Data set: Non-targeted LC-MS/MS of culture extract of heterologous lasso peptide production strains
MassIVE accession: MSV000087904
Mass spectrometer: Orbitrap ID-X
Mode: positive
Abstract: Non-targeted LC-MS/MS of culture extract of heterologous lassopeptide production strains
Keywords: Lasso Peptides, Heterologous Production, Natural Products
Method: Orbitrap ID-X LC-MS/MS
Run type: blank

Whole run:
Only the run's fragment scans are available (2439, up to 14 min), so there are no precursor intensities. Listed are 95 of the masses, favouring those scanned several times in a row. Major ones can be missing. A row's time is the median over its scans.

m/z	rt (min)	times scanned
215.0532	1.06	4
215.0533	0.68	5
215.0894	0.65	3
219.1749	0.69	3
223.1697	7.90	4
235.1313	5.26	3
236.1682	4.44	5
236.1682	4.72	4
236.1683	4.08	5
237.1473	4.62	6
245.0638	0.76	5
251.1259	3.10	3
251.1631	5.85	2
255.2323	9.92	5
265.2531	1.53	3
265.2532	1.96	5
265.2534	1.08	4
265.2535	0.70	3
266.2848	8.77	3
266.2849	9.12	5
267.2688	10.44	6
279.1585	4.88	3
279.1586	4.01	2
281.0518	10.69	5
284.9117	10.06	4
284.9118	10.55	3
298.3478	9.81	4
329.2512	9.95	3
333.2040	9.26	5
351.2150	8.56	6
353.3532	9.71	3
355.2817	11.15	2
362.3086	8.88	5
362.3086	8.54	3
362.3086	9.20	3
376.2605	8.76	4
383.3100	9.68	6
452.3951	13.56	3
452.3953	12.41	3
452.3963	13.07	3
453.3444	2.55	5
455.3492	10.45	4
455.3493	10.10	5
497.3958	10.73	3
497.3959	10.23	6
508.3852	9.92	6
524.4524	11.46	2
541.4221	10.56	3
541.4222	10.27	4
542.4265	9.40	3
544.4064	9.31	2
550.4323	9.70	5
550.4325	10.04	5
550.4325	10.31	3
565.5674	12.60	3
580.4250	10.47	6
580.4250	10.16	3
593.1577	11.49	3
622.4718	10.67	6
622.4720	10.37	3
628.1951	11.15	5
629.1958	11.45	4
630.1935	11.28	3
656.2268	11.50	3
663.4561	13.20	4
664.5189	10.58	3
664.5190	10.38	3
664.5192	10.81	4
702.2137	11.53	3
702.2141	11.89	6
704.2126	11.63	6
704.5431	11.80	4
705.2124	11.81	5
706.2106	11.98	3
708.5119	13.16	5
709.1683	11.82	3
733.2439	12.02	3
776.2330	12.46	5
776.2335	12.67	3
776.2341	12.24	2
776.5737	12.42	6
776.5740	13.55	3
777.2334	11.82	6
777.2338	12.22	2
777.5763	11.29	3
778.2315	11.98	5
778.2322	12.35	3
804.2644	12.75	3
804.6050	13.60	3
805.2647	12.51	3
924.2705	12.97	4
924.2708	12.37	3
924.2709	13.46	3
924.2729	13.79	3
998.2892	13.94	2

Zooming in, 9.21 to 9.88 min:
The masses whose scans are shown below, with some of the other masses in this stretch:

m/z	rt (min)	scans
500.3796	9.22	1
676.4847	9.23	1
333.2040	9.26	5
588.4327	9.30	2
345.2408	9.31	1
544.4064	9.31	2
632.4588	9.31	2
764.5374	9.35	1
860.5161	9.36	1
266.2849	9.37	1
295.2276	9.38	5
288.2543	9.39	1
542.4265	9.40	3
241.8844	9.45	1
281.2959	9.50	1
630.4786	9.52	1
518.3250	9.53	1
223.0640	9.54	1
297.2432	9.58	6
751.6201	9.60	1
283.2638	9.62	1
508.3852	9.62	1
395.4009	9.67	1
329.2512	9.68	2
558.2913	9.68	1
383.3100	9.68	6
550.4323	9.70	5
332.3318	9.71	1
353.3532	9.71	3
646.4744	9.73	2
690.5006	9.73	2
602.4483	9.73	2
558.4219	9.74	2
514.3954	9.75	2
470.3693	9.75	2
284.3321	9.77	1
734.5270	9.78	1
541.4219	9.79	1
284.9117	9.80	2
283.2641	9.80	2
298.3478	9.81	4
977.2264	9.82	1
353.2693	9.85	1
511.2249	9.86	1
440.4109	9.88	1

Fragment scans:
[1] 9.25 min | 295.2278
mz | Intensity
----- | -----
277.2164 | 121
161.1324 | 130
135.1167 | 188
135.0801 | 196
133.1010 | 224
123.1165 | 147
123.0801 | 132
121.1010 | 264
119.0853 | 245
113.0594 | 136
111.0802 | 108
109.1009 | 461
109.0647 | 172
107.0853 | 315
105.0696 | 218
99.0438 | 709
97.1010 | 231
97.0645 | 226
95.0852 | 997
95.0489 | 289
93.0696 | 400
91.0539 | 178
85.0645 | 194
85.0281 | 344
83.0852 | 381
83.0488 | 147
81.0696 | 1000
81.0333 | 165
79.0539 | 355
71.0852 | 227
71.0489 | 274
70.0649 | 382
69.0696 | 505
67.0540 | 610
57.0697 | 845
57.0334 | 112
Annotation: Neutral losses: H2O to 277.2164. Fragments with one fitting formula: 161.1324 C12H17+, 135.1167 C10H15+, 123.1165 C9H15+, 121.1010 C9H13+, 119.0853 C9H11+, 109.1009 C8H13+, 107.0853 C8H11+, 105.0696 C8H9+, 97.1010 C7H13+, 95.0852 C7H11+, 93.0696 C7H9+, 91.0539 C7H7+, 85.0281 C4H5O2+, 83.0852 C6H11+, 81.0696 C6H9+, 79.0539 C6H7+, 71.0852 C5H11+, 70.0649 C4H8N+, 69.0696 C5H9+, 67.0540 C5H7+, 57.0697 C4H9+, 57.0334 C3H5O+. Commonly read as 91.0539 (benzyl or tropylium), 70.0649 (proline immonium), though other structures fit. Formula: undetermined. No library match.

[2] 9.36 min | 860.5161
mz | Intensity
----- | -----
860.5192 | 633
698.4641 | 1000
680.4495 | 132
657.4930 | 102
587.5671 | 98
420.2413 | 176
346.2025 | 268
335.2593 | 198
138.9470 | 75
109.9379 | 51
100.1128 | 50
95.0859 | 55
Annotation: Neutral losses: C6H10O5 to 698.4641, C6H12O6 to 680.4495. Fragments with one fitting formula: 95.0859 C7H11+. Formula: undetermined. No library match.

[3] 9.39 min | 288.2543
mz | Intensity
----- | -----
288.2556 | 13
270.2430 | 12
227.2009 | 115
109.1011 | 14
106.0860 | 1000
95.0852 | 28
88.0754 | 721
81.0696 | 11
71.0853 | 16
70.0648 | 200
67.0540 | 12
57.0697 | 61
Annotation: Neutral formula C16H33NO3 ([M+H]+); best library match Lauryl diethanolamide, SMILES CCCCCCCCCCCC(=O)N(CCO)CCO. The spectrum does not place double bonds or branches. (Fatty Acyls).
Peak assignments: 288.2556 precursor; 270.2430 C16H32NO2+ (H2O lost); 227.2009 C14H27O2+ (C2H7NO lost); 109.1011 C8H13+; 106.0860 C4H12NO2+; 95.0852 C7H11+; 88.0754 C4H10NO+; 81.0696 C6H9+; 71.0853 C5H11+; 70.0648 C4H8N+; 67.0540 C5H7+; 57.0697 C4H9+

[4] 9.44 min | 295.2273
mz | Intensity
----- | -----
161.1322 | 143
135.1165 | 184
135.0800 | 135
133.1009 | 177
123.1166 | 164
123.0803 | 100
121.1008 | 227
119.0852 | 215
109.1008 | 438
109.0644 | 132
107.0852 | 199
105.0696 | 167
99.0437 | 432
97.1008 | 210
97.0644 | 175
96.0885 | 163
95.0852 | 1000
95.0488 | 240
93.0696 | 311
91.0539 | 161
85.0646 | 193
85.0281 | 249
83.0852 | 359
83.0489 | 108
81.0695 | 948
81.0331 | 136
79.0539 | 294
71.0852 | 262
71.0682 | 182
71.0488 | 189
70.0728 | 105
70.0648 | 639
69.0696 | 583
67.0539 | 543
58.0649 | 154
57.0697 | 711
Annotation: Fragments with one fitting formula: 161.1322 C12H17+, 135.1165 C10H15+, 123.1166 C9H15+, 121.1008 C9H13+, 119.0852 C9H11+, 109.1008 C8H13+, 107.0852 C8H11+, 105.0696 C8H9+, 97.1008 C7H13+, 95.0852 C7H11+, 93.0696 C7H9+, 91.0539 C7H7+, 85.0281 C4H5O2+, 83.0852 C6H11+, 81.0695 C6H9+, 79.0539 C6H7+, 71.0852 C5H11+, 70.0648 C4H8N+, 69.0696 C5H9+, 67.0539 C5H7+, 58.0649 C3H8N+, 57.0697 C4H9+. Commonly read as 91.0539 (benzyl or tropylium), 70.0648 (proline immonium), though other structures fit. Formula: undetermined. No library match.

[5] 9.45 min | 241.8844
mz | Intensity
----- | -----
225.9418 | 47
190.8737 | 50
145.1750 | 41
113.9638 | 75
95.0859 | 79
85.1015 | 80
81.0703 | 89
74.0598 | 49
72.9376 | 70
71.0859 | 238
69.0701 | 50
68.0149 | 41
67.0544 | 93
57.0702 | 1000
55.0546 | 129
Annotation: Formula: undetermined. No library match.

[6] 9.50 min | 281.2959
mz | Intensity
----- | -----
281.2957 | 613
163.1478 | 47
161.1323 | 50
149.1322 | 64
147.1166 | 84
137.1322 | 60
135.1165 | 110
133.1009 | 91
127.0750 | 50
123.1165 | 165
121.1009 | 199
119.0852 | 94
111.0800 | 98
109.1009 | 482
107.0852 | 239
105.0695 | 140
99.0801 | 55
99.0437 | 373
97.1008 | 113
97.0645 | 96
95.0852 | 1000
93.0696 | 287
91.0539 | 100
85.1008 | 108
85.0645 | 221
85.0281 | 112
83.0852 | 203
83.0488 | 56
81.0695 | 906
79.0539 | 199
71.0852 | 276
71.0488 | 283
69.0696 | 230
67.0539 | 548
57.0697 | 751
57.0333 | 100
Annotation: Tentative composition C18H37N2+. Estimated probability 0.51.
Peak assignments: 281.2957 precursor; 149.1322 C11H17+; 147.1166 C11H15+; 137.1322 C10H17+; 135.1165 C10H15+; 123.1165 C9H15+; 121.1009 C9H13+; 119.0852 C9H11+; 109.1009 C8H13+; 107.0852 C8H11+; 105.0695 C8H9+; 97.1008 C7H13+; 95.0852 C7H11+; 93.0696 C7H9+; 91.0539 C7H7+; 85.1008 C6H13+; 83.0852 C6H11+; 81.0695 C6H9+; 79.0539 C6H7+; 71.0852 C5H11+; 69.0696 C5H9+; 67.0539 C5H7+; 57.0697 C4H9+

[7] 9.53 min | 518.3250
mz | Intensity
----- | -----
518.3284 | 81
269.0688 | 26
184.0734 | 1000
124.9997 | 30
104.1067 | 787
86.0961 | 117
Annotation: LPC 18:3, C26H48NO7P, [M+H]+; lysophosphatidylcholine by its class-specific fragments.
Peak assignments: 518.3284 precursor; 184.0734 C5H15NO4P+; 104.1067 C5H14NO+; 86.0961 C5H12N+

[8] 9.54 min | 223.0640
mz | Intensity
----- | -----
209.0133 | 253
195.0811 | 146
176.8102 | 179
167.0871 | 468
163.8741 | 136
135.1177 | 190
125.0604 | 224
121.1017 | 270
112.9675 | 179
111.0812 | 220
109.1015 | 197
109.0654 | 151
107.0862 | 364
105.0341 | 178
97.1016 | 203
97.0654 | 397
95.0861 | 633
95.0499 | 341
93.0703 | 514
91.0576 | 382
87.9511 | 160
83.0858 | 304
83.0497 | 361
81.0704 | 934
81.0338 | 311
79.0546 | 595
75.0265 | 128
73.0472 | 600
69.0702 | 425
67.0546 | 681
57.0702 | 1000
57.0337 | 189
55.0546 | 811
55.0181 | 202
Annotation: Fragments with one fitting formula: 111.0812 C7H11O+, 109.0654 C7H9O+, 107.0862 C8H11+, 97.1016 C7H13+, 97.0654 C6H9O+, 95.0861 C7H11+, 95.0499 C6H7O+, 93.0703 C7H9+, 83.0858 C6H11+, 83.0497 C5H7O+, 81.0704 C6H9+, 81.0338 C5H5O+, 79.0546 C6H7+, 69.0702 C5H9+, 67.0546 C5H7+, 57.0702 C4H9+, 57.0337 C3H5O+, 55.0546 C4H7+, 55.0181 C3H3O+. Formula: undetermined. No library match.

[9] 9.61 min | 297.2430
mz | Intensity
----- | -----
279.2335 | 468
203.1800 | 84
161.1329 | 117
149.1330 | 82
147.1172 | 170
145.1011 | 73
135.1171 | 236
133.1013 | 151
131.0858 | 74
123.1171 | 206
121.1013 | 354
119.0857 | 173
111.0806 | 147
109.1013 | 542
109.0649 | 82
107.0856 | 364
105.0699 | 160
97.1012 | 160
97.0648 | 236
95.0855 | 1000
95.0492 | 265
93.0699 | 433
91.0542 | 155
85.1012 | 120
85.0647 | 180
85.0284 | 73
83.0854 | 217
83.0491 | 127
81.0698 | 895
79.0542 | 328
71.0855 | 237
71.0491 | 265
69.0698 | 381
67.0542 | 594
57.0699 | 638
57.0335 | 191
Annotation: Composition C18H33O3+; not identified further. Estimated probability 1.00.
Peak assignments: 279.2335 C18H31O2+ (H2O lost); 203.1800 C15H23+; 161.1329 C12H17+; 149.1330 C11H17+; 147.1172 C11H15+; 145.1011 C11H13+; 135.1171 C10H15+; 131.0858 C10H11+; 123.1171 C9H15+; 121.1013 C9H13+; 119.0857 C9H11+; 111.0806 C7H11O+; 109.1013 C8H13+; 109.0649 C7H9O+; 107.0856 C8H11+; 105.0699 C8H9+; 97.1012 C7H13+; 97.0648 C6H9O+; 95.0855 C7H11+; 95.0492 C6H7O+; 93.0699 C7H9+; 91.0542 C7H7+; 85.1012 C6H13+; 85.0647 C5H9O+; 85.0284 C4H5O2+; 83.0854 C6H11+; 83.0491 C5H7O+; 81.0698 C6H9+; 79.0542 C6H7+; 71.0855 C5H11+; 71.0491 C4H7O+; 69.0698 C5H9+; 67.0542 C5H7+; 57.0699 C4H9+; 57.0335 C3H5O+

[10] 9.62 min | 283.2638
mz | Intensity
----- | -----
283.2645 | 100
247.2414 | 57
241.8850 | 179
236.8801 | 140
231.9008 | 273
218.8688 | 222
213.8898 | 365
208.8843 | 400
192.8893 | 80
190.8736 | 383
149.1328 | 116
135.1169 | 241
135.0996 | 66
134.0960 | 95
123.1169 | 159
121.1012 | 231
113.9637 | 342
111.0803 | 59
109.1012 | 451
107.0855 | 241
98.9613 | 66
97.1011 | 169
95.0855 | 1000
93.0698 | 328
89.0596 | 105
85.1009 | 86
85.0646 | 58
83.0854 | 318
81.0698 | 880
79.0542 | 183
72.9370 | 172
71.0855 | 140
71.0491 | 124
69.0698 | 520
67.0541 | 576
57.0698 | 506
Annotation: C18H35O2+; most likely C18H34O2 as [M+H]+. No structure assigned. Estimated probability 0.77.
Peak assignments: 283.2645 precursor; 247.2414 C18H31+ (2 H2O lost); 149.1328 C11H17+; 135.1169 C10H15+; 123.1169 C9H15+; 121.1012 C9H13+; 111.0803 C7H11O+; 109.1012 C8H13+; 107.0855 C8H11+; 97.1011 C7H13+; 95.0855 C7H11+; 93.0698 C7H9+; 85.1009 C6H13+; 85.0646 C5H9O+; 83.0854 C6H11+; 81.0698 C6H9+; 79.0542 C6H7+; 71.0855 C5H11+; 71.0491 C4H7O+; 69.0698 C5H9+; 67.0541 C5H7+; 57.0698 C4H9+

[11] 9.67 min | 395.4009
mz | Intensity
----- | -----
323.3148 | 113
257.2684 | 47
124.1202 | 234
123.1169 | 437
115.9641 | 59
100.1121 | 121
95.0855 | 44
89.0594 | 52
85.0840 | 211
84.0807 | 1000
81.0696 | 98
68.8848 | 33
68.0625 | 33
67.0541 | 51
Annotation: Tentative composition C25H51N2O+. Estimated probability 0.71.
Peak assignments: 123.1169 C9H15+; 100.1121 C6H14N+; 95.0855 C7H11+; 84.0807 C5H10N+; 81.0696 C6H9+; 67.0541 C5H7+

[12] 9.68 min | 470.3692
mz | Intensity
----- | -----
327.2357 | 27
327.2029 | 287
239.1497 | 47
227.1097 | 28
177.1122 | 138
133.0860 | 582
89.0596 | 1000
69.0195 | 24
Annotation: [M+NH4]+ of C23H48O8; best candidate, uncertain: CCCCCCCCCOCCOCCOCCOCCOCCOCCOCCO. Estimated probability 0.59. Class: Organooxygen compounds.
Candidates for C23H48O8 [M+NH4]+, with the chance of each: 0.59 CCCCCCCCCOCCOCCOCCOCCOCCOCCOCCO; 0.41 something else
Peak assignments: 327.2029 C14H31O8+; 239.1497 C10H23O6+; 177.1122 C8H17O4+; 89.0596 C4H9O2+

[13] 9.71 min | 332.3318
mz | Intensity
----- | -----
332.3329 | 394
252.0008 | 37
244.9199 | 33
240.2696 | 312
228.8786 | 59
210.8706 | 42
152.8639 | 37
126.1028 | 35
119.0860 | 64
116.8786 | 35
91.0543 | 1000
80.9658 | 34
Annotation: Tentatively Benzyl-dimethyl-tetradecylammonium, CCCCCCCCCCCCCC[N+](C)(C)Cc1ccccc1 or a related isomer (C23H42N, [M]+). Estimated probability 0.50. Class: Benzene and substituted derivatives.
Peak assignments: 332.3329 precursor; 240.2696 C16H34N+ (C7H8 lost); 119.0860 C9H11+; 91.0543 C7H7+

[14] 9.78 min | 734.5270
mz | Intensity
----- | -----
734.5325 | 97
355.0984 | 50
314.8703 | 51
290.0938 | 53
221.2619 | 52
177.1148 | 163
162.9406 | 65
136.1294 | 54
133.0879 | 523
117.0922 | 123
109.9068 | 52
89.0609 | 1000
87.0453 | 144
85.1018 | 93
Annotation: Tentative composition C35H76NO14+. A better scan would help confirm this.

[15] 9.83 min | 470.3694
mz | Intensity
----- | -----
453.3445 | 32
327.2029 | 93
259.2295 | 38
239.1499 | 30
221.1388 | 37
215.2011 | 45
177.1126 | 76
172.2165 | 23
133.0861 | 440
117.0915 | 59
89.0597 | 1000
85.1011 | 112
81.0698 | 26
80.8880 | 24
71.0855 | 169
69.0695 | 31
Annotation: [M+NH4]+ of C23H48O8; best candidate, uncertain: CCCCCCCCCOCCOCCOCCOCCOCCOCCOCCO. Estimated probability 0.61. Class: Organooxygen compounds.
Candidates for C23H48O8 [M+NH4]+, with the chance of each: 0.61 CCCCCCCCCOCCOCCOCCOCCOCCOCCOCCO; 0.39 something else
Peak assignments: 327.2029 C14H31O8+; 215.2011 C13H27O2+; 177.1126 C8H17O4+; 117.0915 C6H13O2+; 89.0597 C4H9O2+; 85.1011 C6H13+; 71.0855 C5H11+

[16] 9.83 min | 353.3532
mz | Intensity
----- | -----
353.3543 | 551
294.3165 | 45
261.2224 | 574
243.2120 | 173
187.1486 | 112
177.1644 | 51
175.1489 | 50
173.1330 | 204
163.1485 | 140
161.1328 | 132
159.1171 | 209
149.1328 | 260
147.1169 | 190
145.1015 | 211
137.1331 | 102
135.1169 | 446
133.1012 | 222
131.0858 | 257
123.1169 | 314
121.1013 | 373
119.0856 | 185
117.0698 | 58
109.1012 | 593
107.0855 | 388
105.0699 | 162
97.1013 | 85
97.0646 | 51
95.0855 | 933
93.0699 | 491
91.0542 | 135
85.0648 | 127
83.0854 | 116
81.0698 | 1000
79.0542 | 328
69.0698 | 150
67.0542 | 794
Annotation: Tentative composition C22H45N2O+. Another ion of the same compound would help confirm this. Estimated probability 0.80.
Peak assignments: 353.3543 precursor; 294.3165 C20H40N+ (C2H5NO lost); 187.1486 C14H19+; 177.1644 C13H21+; 175.1489 C13H19+; 173.1330 C13H17+; 163.1485 C12H19+; 161.1328 C12H17+; 159.1171 C12H15+; 149.1328 C11H17+; 147.1169 C11H15+; 145.1015 C11H13+; 137.1331 C10H17+; 135.1169 C10H15+; 131.0858 C10H11+; 123.1169 C9H15+; 121.1013 C9H13+; 119.0856 C9H11+; 117.0698 C9H9+; 109.1012 C8H13+; 107.0855 C8H11+; 105.0699 C8H9+; 97.1013 C7H13+; 97.0646 C6H9O+; 95.0855 C7H11+; 93.0699 C7H9+; 91.0542 C7H7+; 85.0648 C5H9O+; 83.0854 C6H11+; 81.0698 C6H9+; 79.0542 C6H7+; 69.0698 C5H9+; 67.0542 C5H7+

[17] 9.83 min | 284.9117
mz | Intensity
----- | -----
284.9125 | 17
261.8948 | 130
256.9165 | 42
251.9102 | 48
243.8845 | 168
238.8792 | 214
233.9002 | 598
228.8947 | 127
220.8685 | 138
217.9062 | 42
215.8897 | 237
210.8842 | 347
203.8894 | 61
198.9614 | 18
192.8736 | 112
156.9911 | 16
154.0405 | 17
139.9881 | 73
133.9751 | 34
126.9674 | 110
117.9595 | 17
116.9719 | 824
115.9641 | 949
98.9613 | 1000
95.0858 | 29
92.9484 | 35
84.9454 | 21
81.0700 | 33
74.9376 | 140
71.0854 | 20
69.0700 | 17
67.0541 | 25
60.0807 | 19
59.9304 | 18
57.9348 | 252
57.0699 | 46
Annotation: Likely inorganic or metal-containing ion. Estimated probability 0.80.

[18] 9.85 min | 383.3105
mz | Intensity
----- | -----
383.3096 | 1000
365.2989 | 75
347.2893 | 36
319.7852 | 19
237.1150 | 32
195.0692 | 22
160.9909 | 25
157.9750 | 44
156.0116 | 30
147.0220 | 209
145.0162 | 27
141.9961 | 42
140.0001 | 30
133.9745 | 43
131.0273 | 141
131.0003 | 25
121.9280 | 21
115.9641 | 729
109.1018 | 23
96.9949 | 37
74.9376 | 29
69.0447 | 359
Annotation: Neutral losses: H2O to 365.2989. Fragments with one fitting formula: 69.0447 C3H5N2+. Formula: undetermined. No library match.

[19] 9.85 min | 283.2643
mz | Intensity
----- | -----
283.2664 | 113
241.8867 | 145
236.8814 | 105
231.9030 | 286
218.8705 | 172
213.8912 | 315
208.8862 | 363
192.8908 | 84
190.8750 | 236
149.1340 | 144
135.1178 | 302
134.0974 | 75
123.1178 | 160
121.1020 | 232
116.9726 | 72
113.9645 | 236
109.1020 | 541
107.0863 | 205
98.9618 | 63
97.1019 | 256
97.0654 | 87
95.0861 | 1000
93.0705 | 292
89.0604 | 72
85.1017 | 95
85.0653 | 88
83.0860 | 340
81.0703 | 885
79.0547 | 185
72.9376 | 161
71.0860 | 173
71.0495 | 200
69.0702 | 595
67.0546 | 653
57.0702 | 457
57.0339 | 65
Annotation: C18H35O2+; most likely C18H34O2 as [M+H]+. No structure assigned. Estimated probability 0.78.
Peak assignments: 283.2664 precursor; 123.1178 C9H15+; 121.1020 C9H13+; 109.1020 C8H13+; 107.0863 C8H11+; 97.1019 C7H13+; 97.0654 C6H9O+; 95.0861 C7H11+; 93.0705 C7H9+; 85.1017 C6H13+; 85.0653 C5H9O+; 83.0860 C6H11+; 81.0703 C6H9+; 79.0547 C6H7+; 71.0860 C5H11+; 71.0495 C4H7O+; 69.0702 C5H9+; 67.0546 C5H7+; 57.0702 C4H9+; 57.0339 C3H5O+

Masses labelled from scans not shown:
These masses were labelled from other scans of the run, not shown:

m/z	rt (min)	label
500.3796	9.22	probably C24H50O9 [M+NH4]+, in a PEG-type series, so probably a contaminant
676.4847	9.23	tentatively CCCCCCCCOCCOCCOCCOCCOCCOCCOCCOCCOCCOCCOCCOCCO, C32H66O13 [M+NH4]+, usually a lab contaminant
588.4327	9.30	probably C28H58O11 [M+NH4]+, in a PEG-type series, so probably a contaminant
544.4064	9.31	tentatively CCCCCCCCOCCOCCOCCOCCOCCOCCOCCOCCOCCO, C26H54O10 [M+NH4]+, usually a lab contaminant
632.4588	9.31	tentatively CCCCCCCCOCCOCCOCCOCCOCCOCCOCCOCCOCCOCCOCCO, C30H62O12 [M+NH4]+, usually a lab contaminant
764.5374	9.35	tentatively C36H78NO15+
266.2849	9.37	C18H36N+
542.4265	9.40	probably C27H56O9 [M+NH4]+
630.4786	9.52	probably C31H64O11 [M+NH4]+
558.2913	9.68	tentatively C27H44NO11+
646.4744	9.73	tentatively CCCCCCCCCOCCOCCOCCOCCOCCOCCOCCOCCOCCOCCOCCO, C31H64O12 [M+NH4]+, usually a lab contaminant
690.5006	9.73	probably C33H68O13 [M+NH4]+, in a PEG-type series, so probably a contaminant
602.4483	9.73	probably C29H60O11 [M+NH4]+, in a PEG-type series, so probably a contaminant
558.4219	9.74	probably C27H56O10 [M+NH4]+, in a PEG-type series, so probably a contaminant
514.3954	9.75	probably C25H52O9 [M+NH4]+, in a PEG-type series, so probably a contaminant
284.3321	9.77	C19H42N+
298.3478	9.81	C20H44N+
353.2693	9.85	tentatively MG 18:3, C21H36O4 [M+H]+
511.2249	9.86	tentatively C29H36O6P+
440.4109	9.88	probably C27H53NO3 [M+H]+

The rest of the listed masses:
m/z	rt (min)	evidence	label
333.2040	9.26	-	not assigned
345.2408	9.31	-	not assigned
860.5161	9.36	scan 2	not assigned
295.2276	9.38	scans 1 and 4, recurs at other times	not assigned (perhaps background, or a peak's tail)
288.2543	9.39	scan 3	putatively Lauryl diethanolamide or an isomer, C16H33NO3 [M+H]+, usually a lab contaminant
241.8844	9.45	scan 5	not assigned
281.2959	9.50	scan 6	tentatively C18H37N2+
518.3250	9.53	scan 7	LPC 18:3, C26H48NO7P [M+H]+
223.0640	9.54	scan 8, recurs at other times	not assigned (perhaps background, or a peak's tail)
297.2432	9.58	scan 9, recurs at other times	C18H33O3+ (perhaps background, or a peak's tail)
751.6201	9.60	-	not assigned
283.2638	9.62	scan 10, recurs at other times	probably C18H34O2 [M+H]+ (perhaps background, or a peak's tail)
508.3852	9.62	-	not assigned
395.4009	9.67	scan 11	tentatively C25H51N2O+
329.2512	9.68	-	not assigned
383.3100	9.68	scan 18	not assigned
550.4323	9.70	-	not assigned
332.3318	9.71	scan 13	tentatively Benzyl-dimethyl-tetradecylammonium or an isomer, C23H42N [M]+, usually a lab contaminant
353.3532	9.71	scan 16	tentatively C22H45N2O+
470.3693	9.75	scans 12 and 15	tentatively CCCCCCCCCOCCOCCOCCOCCOCCOCCOCCO, C23H48O8 [M+NH4]+, usually a lab contaminant
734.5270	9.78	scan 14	tentatively C35H76NO14+, in a PEG-type series, so probably a contaminant
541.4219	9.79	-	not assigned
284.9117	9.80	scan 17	probably an inorganic or metal-containing ion
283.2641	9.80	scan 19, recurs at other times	probably C18H34O2 [M+H]+ (perhaps background, or a peak's tail)
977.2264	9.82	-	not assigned